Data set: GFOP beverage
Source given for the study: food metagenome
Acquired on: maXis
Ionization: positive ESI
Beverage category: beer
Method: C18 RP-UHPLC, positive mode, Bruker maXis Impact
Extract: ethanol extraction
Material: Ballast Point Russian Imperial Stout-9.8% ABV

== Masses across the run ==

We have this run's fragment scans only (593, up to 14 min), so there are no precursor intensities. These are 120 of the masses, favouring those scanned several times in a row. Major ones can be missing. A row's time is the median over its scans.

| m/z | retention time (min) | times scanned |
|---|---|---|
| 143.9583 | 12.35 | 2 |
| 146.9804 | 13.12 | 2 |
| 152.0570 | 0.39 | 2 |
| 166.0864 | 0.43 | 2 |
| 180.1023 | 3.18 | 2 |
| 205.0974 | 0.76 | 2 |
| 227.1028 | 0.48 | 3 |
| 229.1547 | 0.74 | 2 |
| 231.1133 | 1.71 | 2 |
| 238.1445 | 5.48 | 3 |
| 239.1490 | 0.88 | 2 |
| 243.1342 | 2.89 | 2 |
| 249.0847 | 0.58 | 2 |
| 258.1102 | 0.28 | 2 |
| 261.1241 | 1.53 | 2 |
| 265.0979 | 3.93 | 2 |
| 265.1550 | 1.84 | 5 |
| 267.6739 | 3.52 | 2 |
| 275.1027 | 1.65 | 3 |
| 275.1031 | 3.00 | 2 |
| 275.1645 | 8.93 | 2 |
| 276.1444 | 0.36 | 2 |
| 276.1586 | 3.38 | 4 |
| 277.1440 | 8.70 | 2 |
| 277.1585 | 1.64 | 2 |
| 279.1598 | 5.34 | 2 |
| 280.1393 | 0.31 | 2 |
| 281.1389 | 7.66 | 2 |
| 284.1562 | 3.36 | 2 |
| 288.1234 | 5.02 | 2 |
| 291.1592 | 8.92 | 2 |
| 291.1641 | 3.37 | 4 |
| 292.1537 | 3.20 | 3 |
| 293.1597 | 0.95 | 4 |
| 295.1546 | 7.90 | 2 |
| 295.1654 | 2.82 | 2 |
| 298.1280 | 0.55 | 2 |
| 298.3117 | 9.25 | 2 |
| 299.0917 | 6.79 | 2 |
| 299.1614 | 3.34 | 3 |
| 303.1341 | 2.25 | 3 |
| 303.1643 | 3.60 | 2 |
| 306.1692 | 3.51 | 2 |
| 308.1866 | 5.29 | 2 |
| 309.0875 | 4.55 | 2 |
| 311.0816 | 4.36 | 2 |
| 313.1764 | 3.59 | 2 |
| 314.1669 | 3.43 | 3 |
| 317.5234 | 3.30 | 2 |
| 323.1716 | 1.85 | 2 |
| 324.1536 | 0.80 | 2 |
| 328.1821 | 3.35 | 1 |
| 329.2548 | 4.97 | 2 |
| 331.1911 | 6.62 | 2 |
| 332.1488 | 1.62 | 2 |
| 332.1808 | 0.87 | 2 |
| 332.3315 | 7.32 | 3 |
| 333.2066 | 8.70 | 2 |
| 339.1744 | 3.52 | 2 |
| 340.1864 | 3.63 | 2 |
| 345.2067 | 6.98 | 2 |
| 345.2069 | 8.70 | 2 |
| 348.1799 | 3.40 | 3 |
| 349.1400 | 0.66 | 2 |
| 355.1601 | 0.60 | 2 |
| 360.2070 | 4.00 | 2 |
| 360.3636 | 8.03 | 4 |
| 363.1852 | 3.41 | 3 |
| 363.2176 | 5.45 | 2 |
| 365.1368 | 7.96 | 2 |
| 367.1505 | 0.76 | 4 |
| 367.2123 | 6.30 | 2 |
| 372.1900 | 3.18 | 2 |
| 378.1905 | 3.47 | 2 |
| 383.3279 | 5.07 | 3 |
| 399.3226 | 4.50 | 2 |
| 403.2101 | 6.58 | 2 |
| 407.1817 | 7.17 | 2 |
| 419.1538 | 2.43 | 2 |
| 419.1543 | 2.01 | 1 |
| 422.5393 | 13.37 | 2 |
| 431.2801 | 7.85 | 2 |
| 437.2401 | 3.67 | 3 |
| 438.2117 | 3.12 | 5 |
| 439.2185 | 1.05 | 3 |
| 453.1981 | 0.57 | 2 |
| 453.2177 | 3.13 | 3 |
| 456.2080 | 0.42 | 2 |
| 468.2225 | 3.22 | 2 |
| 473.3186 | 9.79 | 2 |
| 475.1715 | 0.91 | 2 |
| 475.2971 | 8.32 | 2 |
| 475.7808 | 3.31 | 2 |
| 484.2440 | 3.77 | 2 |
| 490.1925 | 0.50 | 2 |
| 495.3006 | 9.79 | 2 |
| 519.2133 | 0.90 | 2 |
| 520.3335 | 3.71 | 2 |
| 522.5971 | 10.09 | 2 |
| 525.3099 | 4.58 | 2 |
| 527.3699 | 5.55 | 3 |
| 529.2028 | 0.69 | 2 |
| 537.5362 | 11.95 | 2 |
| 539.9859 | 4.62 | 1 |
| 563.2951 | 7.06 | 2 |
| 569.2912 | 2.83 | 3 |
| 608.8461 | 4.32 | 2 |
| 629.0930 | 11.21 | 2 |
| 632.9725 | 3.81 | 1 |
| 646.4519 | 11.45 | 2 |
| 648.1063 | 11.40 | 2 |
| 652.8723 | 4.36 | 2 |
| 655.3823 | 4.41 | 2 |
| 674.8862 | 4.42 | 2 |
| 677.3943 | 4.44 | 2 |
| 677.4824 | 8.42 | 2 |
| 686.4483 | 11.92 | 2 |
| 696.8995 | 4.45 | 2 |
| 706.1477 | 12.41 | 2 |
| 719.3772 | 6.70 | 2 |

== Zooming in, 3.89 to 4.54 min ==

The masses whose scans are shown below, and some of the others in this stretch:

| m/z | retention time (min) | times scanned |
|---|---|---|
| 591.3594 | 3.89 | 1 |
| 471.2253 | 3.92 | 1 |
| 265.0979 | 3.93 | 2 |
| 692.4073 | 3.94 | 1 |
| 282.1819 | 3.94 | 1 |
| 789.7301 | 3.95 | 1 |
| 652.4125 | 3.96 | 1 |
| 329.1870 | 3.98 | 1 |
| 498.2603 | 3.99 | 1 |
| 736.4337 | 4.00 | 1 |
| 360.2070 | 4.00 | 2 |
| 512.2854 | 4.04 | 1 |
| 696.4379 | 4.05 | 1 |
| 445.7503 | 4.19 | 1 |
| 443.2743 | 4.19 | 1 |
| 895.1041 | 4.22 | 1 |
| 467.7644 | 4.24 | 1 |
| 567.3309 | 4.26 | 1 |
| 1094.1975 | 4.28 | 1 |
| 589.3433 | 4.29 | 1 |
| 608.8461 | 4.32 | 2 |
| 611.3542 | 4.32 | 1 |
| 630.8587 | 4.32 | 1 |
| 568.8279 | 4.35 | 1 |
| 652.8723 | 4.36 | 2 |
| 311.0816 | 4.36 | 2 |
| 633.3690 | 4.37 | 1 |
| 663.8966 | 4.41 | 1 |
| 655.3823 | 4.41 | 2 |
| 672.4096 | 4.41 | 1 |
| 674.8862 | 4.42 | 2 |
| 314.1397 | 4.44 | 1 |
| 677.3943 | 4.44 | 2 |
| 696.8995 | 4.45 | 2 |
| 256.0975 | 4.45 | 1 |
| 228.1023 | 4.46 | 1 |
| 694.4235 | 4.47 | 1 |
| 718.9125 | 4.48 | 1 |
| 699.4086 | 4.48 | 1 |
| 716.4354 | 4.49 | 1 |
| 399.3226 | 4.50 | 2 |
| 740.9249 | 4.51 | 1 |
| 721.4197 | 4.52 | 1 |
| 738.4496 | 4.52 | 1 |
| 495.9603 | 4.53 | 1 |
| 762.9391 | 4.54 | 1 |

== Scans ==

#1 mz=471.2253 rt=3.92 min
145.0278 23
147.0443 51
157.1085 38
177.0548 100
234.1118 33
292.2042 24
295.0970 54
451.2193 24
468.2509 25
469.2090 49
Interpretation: Mass differences fit HF to 451.2193. Small ions: 157.1085 C6H13N4O+.

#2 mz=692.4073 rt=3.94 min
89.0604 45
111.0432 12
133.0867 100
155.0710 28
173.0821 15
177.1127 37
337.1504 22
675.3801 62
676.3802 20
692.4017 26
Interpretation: C30H62NO16+; most likely C30H58O16 as [M+NH4]+. No structure assigned.
Assigned peaks: m/z 692.4017 C30H62NO16+ precursor; m/z 676.3802 C29H58NO16+; m/z 675.3801 C30H59O16+; m/z 337.1504 C14H25O9+; m/z 177.1127 C8H17O4+; m/z 173.0821 C8H13O4+; m/z 155.0710 C8H11O3+; m/z 133.0867 C6H13O3+; m/z 89.0604 C4H9O2+
Candidates for C30H58O16 [M+NH4]+, with the chance of each: 8% OCCOCCOCCOCCOCCOCCOC1COC2C(OCCOCCOCCOCCOCCOCCO)COC12 (in silico); 4% O=C(O)CCCCC(=O)OCCOCCOCCOCCOCCOCCOCCOCCOCCOCCOCCOCCO; 3% O=C(CCCCC(=O)OCCOCCOCCOCCOCCOCCO)OCCOCCOCCOCCOCCOCCO (in silico); 85% something else

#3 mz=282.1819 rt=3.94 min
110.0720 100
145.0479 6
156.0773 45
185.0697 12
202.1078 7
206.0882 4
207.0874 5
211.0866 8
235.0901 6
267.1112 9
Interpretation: Tentatively His-C8:0, CCCCCCCC(=O)NC(Cc1ncc[nH]1)C(=O)O (C14H23N3O3, [M+H]+). Class: Carboxylic acids and derivatives.
Assigned peaks: m/z 156.0773 C6H10N3O2+; m/z 110.0720 C5H8N3+
Candidates for C14H23N3O3 [M+H]+, with the chance of each: 56% His-C8:0, CCCCCCCC(=O)NC(Cc1ncc[nH]1)C(=O)O; 7% 3-(1H-imidazol-5-yl)-2-(octanoylamino)propanoic acid, CCCCCCCC(=O)NC(Cc1cnc[nH]1)C(=O)O; 37% something else

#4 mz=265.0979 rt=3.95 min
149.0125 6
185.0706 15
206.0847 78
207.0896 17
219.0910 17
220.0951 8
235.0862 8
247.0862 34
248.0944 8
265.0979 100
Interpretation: Likely Perlolyrine, OCc1ccc(-c2nccc3c2[nH]c2ccccc23)o1 (C16H12N2O2, [M+H]+).
Assigned peaks: m/z 265.0979 C16H13N2O2+ precursor; m/z 248.0944 C16H12N2O+•; m/z 247.0862 C16H11N2O+; m/z 235.0862 C15H11N2O+; m/z 206.0847 C14H10N2+•; m/z 185.0706 C11H9N2O+
Candidates for C16H12N2O2 [M+H]+, with the chance of each: 72% Perlolyrine, OCc1ccc(-c2nccc3c2[nH]c2ccccc23)o1; 28% something else

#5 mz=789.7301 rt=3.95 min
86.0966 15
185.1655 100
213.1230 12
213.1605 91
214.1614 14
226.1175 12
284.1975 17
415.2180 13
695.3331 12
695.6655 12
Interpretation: Small ions: 86.0966 C5H12N+.

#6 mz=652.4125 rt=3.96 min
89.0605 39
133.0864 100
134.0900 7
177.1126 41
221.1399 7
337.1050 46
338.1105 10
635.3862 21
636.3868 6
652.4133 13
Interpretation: Likely HO-PEG14-OH, OCCOCCOCCOCCOCCOCCOCCOCCOCCOCCOCCOCCOCCOCCO (C28H58O15, [M+NH4]+). Class: Organooxygen compounds.
Assigned peaks: m/z 652.4133 C28H62NO15+ precursor; m/z 635.3862 C28H59O15+; m/z 221.1399 C10H21O5+; m/z 177.1126 C8H17O4+; m/z 133.0864 C6H13O3+; m/z 89.0605 C4H9O2+
Candidates for C28H58O15 [M+NH4]+, with the chance of each: 83% HO-PEG14-OH, OCCOCCOCCOCCOCCOCCOCCOCCOCCOCCOCCOCCOCCOCCO; 17% something else

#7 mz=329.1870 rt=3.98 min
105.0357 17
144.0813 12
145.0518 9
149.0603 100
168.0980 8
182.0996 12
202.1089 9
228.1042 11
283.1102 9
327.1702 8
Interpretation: C19H25N2O3+; most likely C19H24N2O3 as [M+H]+. No structure assigned.
Assigned peaks: m/z 149.0603 C9H9O2+; m/z 144.0813 C10H10N+

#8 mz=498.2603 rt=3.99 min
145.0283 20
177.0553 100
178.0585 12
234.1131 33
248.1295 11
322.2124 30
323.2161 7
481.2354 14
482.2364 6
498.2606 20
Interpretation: The ion is C27H36N3O6+. Class: Cinnamic acids and derivatives.
Assigned peaks: m/z 498.2606 C27H36N3O6+ precursor; m/z 481.2354 C27H33N2O6+; m/z 322.2124 C17H28N3O3+; m/z 248.1295 C14H18NO3+; m/z 234.1131 C13H16NO3+; m/z 177.0553 C10H9O3+; m/z 145.0283 C9H5O2+

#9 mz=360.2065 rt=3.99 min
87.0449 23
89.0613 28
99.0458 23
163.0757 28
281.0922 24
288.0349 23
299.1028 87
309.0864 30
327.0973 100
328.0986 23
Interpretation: Small ions: 87.0449 C4H7O2+.

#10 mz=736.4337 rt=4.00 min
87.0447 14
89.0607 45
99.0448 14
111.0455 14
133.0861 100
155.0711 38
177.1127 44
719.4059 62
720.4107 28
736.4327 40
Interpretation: Tentative composition C32H66NO17+.
Assigned peaks: m/z 736.4327 C32H66NO17+ precursor; m/z 719.4059 C32H63O17+; m/z 177.1127 C8H17O4+; m/z 155.0711 C8H11O3+; m/z 133.0861 C6H13O3+; m/z 99.0448 C5H7O2+; m/z 89.0607 C4H9O2+; m/z 87.0447 C4H7O2+

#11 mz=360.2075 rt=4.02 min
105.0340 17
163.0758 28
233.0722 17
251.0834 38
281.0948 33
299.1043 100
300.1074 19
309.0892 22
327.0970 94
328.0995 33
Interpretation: No annotation.

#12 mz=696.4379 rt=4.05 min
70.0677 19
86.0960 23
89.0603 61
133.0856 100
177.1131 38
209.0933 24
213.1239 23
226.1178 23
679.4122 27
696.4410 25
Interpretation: Tentative composition C30H66NO16+.
Assigned peaks: m/z 696.4410 C30H66NO16+ precursor; m/z 679.4122 C30H63O16+; m/z 177.1131 C8H17O4+; m/z 133.0856 C6H13O3+; m/z 89.0603 C4H9O2+

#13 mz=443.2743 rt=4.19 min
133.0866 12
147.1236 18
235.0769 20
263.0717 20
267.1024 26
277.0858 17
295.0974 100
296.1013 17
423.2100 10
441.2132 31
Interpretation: Small ions: 133.0866 C6H13O3+.

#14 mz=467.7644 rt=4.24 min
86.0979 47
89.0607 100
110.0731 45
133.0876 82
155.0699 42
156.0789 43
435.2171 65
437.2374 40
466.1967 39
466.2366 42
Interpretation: Small ions: 89.0607 C4H9O2+.

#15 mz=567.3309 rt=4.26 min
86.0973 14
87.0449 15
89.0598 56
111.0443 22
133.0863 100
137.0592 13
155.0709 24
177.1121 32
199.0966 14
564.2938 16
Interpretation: Small ions: 155.0709 C8H11O3+, 133.0863 C6H13O3+, 111.0443 C6H7O2+, 89.0598 C4H9O2+, 87.0449 C4H7O2+, 86.0973 C5H12N+.

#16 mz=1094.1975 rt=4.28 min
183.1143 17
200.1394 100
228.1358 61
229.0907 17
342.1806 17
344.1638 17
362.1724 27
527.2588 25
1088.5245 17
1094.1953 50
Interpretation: Unassigned.

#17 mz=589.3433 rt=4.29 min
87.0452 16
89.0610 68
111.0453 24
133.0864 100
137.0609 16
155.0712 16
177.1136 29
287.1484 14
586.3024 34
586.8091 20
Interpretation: Small ions: 155.0712 C8H11O3+, 137.0609 C8H9O2+, 133.0864 C6H13O3+.

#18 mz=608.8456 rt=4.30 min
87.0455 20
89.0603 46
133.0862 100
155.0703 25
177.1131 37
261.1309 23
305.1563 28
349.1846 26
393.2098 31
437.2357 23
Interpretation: Small ions: 133.0862 C6H13O3+, 89.0603 C4H9O2+.

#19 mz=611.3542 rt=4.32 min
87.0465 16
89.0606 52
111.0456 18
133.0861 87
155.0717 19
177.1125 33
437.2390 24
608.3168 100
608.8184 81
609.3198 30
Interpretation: Small ions: 89.0606 C4H9O2+.

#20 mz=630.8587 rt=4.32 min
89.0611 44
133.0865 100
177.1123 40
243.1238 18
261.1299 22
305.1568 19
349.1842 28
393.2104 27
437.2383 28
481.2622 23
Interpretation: Small ions: 133.0865 C6H13O3+.

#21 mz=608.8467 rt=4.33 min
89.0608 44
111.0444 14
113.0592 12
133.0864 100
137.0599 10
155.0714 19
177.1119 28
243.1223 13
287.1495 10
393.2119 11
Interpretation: Small ions: 155.0714 C8H11O3+, 133.0864 C6H13O3+, 111.0444 C6H7O2+, 89.0608 C4H9O2+.

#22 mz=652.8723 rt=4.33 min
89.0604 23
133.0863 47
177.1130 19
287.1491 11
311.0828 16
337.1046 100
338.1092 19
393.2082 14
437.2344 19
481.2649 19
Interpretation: Small ions: 133.0863 C6H13O3+, 89.0604 C4H9O2+.

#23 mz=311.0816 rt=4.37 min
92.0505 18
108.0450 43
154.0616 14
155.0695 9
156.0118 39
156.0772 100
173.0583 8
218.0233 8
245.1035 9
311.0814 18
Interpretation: The ion is C12H15N4O4S+. Class: Benzene and substituted derivatives.
Assigned peaks: m/z 311.0814 C12H15N4O4S+ precursor; m/z 245.1035 C12H13N4O2+; m/z 218.0233 C6H8N3O4S+; m/z 156.0772 C6H10N3O2+; m/z 156.0118 C6H6NO2S+; m/z 154.0616 C6H8N3O2+; m/z 108.0450 C6H6NO+; m/z 92.0505 C6H6N+

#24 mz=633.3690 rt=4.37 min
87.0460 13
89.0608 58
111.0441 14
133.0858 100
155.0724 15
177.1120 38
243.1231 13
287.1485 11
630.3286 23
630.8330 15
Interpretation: Not annotated.

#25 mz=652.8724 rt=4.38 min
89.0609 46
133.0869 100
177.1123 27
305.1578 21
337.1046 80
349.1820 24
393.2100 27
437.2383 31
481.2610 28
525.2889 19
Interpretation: Small ions: 133.0869 C6H13O3+.

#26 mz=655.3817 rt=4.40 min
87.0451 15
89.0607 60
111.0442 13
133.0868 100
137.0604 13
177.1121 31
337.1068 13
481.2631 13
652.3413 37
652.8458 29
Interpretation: Small ions: 133.0868 C6H13O3+, 89.0607 C4H9O2+.

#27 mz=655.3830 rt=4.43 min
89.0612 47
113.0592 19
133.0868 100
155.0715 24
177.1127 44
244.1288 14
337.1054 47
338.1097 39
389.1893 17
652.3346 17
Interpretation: Small ions: 155.0715 C8H11O3+, 133.0868 C6H13O3+.

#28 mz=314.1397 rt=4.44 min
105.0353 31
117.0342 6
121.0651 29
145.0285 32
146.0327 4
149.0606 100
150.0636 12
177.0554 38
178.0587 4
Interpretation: The ion is C18H20NO4+. Class: Phenols.
Assigned peaks: m/z 177.0554 C10H9O3+; m/z 149.0606 C9H9O2+; m/z 145.0285 C9H5O2+; m/z 121.0651 C8H9O+; m/z 117.0342 C8H5O+

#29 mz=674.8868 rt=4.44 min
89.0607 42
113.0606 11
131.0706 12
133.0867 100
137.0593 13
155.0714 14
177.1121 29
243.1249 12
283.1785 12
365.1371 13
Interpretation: Small ions: 155.0714 C8H11O3+, 133.0867 C6H13O3+, 131.0706 C6H11O3+, 113.0606 C6H9O2+, 89.0607 C4H9O2+.

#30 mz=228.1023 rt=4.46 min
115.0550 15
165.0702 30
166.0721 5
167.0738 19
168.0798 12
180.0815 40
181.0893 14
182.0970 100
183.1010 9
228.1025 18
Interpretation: The ion is C14H14NO2+.
Assigned peaks: m/z 228.1025 C14H14NO2+ precursor; m/z 182.0970 C13H12N+; m/z 181.0893 C13H11N+•; m/z 180.0815 C13H10N+; m/z 167.0738 C12H9N+•; m/z 165.0702 C13H9+; m/z 115.0550 C9H7+

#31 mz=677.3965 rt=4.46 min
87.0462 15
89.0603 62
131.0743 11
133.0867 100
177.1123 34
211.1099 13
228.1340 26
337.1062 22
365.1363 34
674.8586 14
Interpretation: Small ions: 133.0867 C6H13O3+, 89.0603 C4H9O2+.

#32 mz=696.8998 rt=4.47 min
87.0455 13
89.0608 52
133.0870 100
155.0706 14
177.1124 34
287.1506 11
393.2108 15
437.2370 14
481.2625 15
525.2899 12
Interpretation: Small ions: 155.0706 C8H11O3+, 133.0870 C6H13O3+, 89.0608 C4H9O2+.

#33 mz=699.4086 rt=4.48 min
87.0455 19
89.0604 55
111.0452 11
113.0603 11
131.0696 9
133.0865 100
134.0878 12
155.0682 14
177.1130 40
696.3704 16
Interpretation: Small ions: 133.0865 C6H13O3+, 113.0603 C6H9O2+, 89.0604 C4H9O2+.

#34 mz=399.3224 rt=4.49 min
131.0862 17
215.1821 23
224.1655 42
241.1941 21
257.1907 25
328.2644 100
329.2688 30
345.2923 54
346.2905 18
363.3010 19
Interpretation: C22H43N2O4+; most likely C22H42N2O4 as [M+H]+. No structure assigned.
Assigned peaks: m/z 363.3010 C22H39N2O2+; m/z 345.2923 C22H37N2O+; m/z 328.2644 C22H34NO+; m/z 224.1655 C13H22NO2+; m/z 131.0862 C10H11+

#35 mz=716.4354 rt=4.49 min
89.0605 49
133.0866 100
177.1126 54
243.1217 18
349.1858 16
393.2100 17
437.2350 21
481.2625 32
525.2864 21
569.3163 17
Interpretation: Small ions: 133.0866 C6H13O3+, 89.0605 C4H9O2+.

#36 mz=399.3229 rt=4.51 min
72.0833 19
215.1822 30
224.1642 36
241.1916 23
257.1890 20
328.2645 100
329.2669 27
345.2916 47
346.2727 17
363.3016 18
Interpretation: Mass differences fit 2 H2O to 363.3016, 3 H2O to 345.2916. Tentative formulas, best first: C22H43N2O4+, score 0.84. Top candidate: [M+H]+ of C22H42N2O4. Assuming C22H43N2O4+: peaks explained: 363.3016 C22H39N2O2+, 345.2916 C22H37N2O+, 328.2645 C22H34NO+, 241.1916 C13H25N2O2+, 224.1642 C13H22NO2+.

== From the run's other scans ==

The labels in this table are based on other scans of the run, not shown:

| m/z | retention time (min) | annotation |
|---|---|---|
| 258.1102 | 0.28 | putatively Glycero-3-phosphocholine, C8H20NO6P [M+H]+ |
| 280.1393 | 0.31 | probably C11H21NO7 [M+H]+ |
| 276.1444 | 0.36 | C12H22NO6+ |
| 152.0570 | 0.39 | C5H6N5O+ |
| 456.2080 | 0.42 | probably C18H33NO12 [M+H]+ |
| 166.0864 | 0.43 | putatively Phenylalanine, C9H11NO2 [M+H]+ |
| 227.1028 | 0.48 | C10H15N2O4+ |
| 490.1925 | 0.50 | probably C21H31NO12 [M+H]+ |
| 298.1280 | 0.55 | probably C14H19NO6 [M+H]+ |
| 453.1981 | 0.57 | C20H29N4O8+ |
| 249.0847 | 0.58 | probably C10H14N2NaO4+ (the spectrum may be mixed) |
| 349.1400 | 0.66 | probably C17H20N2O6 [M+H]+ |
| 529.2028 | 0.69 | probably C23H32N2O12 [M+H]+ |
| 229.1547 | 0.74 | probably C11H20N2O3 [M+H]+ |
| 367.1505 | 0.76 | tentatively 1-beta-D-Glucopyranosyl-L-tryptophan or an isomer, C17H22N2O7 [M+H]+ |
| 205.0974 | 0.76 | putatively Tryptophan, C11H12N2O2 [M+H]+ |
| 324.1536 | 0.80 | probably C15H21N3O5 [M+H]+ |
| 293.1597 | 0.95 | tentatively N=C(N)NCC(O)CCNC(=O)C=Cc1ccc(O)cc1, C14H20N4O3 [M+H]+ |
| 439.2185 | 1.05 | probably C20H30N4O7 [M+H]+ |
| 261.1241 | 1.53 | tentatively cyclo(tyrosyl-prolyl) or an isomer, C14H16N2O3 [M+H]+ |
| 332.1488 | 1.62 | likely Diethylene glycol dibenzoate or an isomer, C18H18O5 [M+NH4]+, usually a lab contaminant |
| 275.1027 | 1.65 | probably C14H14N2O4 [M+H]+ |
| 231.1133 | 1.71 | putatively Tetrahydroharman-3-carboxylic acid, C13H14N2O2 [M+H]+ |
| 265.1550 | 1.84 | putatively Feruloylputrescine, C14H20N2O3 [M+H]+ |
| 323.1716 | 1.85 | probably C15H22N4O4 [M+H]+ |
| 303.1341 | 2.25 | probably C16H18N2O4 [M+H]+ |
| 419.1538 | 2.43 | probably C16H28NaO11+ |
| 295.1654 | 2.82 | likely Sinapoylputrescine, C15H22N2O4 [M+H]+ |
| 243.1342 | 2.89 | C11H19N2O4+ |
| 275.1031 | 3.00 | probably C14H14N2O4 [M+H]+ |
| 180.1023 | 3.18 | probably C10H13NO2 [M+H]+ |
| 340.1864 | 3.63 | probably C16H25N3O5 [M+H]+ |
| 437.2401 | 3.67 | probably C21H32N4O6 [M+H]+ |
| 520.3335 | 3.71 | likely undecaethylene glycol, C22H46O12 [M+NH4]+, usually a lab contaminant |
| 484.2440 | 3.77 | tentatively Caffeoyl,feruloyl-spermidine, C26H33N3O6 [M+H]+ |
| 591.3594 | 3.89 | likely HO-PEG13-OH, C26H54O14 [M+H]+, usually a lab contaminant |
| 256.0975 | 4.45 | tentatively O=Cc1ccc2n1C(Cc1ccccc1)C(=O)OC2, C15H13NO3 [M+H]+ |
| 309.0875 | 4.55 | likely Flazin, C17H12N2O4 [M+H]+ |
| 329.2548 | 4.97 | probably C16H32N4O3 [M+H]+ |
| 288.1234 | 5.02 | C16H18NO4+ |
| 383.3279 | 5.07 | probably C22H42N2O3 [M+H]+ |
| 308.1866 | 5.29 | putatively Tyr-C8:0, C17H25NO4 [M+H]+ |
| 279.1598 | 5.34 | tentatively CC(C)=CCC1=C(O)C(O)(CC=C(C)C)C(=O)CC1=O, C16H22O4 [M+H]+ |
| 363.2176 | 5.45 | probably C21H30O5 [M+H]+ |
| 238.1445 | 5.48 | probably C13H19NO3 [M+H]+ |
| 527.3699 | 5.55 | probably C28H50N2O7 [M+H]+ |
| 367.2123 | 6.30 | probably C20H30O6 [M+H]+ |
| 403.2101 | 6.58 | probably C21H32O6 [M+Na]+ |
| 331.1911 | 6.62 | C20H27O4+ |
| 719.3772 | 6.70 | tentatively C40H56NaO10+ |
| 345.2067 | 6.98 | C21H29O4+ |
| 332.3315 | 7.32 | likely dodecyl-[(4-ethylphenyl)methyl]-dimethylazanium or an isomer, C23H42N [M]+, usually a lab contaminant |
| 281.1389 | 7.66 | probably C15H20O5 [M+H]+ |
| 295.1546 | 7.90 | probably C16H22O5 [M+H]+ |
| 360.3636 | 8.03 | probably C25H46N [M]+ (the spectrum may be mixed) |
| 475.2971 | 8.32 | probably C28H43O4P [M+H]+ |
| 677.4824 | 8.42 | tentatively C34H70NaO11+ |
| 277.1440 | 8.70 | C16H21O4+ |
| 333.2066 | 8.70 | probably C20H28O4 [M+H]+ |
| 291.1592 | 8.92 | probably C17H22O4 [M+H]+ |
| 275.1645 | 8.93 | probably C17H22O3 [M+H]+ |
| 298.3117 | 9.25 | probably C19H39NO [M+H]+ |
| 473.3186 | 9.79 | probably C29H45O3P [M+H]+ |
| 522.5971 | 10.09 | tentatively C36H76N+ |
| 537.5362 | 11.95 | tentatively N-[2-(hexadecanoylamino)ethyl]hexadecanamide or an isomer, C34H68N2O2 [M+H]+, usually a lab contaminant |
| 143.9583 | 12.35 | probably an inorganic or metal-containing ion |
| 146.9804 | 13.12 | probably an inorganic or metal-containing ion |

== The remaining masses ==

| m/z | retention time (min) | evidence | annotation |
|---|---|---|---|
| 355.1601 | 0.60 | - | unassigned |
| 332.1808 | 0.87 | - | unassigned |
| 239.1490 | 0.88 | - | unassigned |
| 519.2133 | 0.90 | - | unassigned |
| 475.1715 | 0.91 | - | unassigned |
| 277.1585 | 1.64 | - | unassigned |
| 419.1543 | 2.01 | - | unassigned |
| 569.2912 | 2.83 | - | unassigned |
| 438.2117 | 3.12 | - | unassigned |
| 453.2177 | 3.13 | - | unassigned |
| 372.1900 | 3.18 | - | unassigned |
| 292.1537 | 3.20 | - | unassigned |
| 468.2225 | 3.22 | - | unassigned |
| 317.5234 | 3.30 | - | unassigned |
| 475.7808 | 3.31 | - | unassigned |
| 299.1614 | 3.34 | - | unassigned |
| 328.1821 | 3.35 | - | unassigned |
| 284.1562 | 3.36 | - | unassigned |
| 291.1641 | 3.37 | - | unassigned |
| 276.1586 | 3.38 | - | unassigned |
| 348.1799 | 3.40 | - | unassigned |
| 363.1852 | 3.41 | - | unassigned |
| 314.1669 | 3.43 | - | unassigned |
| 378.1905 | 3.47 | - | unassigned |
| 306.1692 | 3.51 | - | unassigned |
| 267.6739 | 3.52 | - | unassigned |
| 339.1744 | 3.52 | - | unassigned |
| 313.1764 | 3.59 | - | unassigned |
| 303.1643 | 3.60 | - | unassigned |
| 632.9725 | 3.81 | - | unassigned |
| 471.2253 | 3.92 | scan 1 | unassigned |
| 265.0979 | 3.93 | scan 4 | likely Perlolyrine, C16H12N2O2 [M+H]+ |
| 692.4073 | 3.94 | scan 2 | probably C30H58O16 [M+NH4]+, in a PEG-type series, so probably a contaminant |
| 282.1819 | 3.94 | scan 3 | tentatively His-C8:0, C14H23N3O3 [M+H]+ |
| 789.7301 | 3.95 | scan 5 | unassigned |
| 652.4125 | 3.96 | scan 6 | likely HO-PEG14-OH, C28H58O15 [M+NH4]+, usually a lab contaminant |
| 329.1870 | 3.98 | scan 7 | probably C19H24N2O3 [M+H]+ |
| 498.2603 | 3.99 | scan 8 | C27H36N3O6+ |
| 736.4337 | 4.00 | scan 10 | tentatively C32H66NO17+, in a PEG-type series, so probably a contaminant |
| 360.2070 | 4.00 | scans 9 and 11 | unassigned |
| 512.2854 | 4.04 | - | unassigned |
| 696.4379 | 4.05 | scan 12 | tentatively C30H66NO16+, in a PEG-type series, so probably a contaminant |
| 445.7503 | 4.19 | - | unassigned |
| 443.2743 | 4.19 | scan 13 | unassigned |
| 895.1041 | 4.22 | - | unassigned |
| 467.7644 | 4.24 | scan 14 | unassigned |
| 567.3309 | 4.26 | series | likely a PEG-type polymer or detergent, one of a series with steps of C2H4O |
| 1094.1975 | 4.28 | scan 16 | unassigned |
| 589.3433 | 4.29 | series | likely a PEG-type polymer or detergent, one of a series with steps of C2H4O |
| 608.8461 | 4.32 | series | likely a PEG-type polymer or detergent, one of a series with steps of C2H4O |
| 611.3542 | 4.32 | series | likely a PEG-type polymer or detergent, one of a series with steps of C2H4O |
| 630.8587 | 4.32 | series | likely a PEG-type polymer or detergent, one of a series with steps of C2H4O |
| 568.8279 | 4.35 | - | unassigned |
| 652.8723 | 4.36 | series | likely a PEG-type polymer or detergent, one of a series with steps of C2H4O |
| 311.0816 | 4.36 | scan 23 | C12H15N4O4S+ |
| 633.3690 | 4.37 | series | likely a PEG-type polymer or detergent, one of a series with steps of C2H4O |
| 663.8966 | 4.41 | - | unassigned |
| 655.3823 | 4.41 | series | likely a PEG-type polymer or detergent, one of a series with steps of C2H4O |
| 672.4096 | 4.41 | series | likely a PEG-type polymer or detergent, one of a series with steps of C2H4O |
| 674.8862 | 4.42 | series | likely a PEG-type polymer or detergent, one of a series with steps of C2H4O |
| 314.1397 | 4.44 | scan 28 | C18H20NO4+ |
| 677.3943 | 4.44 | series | likely a PEG-type polymer or detergent, one of a series with steps of C2H4O |
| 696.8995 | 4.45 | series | likely a PEG-type polymer or detergent, one of a series with steps of C2H4O |
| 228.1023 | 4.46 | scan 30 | C14H14NO2+ |
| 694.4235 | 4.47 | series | likely a PEG-type polymer or detergent, one of a series with steps of C2H4O |
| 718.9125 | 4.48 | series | likely a PEG-type polymer or detergent, one of a series with steps of C2H4O |
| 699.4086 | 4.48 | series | likely a PEG-type polymer or detergent, one of a series with steps of C2H4O |
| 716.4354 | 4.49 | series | likely a PEG-type polymer or detergent, one of a series with steps of C2H4O |
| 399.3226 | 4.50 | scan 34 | probably C22H42N2O4 [M+H]+ |
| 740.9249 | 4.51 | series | likely a PEG-type polymer or detergent, one of a series with steps of C2H4O |
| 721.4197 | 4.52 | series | likely a PEG-type polymer or detergent, one of a series with steps of C2H4O |
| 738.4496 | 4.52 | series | likely a PEG-type polymer or detergent, one of a series with steps of C2H4O |
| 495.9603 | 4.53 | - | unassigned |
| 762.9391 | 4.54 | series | likely a PEG-type polymer or detergent, one of a series with steps of C2H4O |
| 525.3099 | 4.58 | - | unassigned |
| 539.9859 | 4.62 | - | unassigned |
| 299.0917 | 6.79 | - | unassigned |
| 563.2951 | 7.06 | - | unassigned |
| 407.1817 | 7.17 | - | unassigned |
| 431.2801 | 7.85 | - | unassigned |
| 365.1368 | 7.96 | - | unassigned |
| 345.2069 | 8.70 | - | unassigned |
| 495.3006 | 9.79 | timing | probably [M+Na]+ of the molecule that gives 473.3186 (C29H45O3P) |
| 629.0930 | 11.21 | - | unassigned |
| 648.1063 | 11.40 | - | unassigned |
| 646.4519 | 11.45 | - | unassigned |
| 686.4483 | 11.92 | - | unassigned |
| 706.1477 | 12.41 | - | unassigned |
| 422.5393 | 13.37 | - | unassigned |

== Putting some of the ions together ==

- At 9.79 min, 2 masses probably come from one molecule, C29H45O3P: 473.3186 [M+H]+ and 495.3006 [M+Na]+.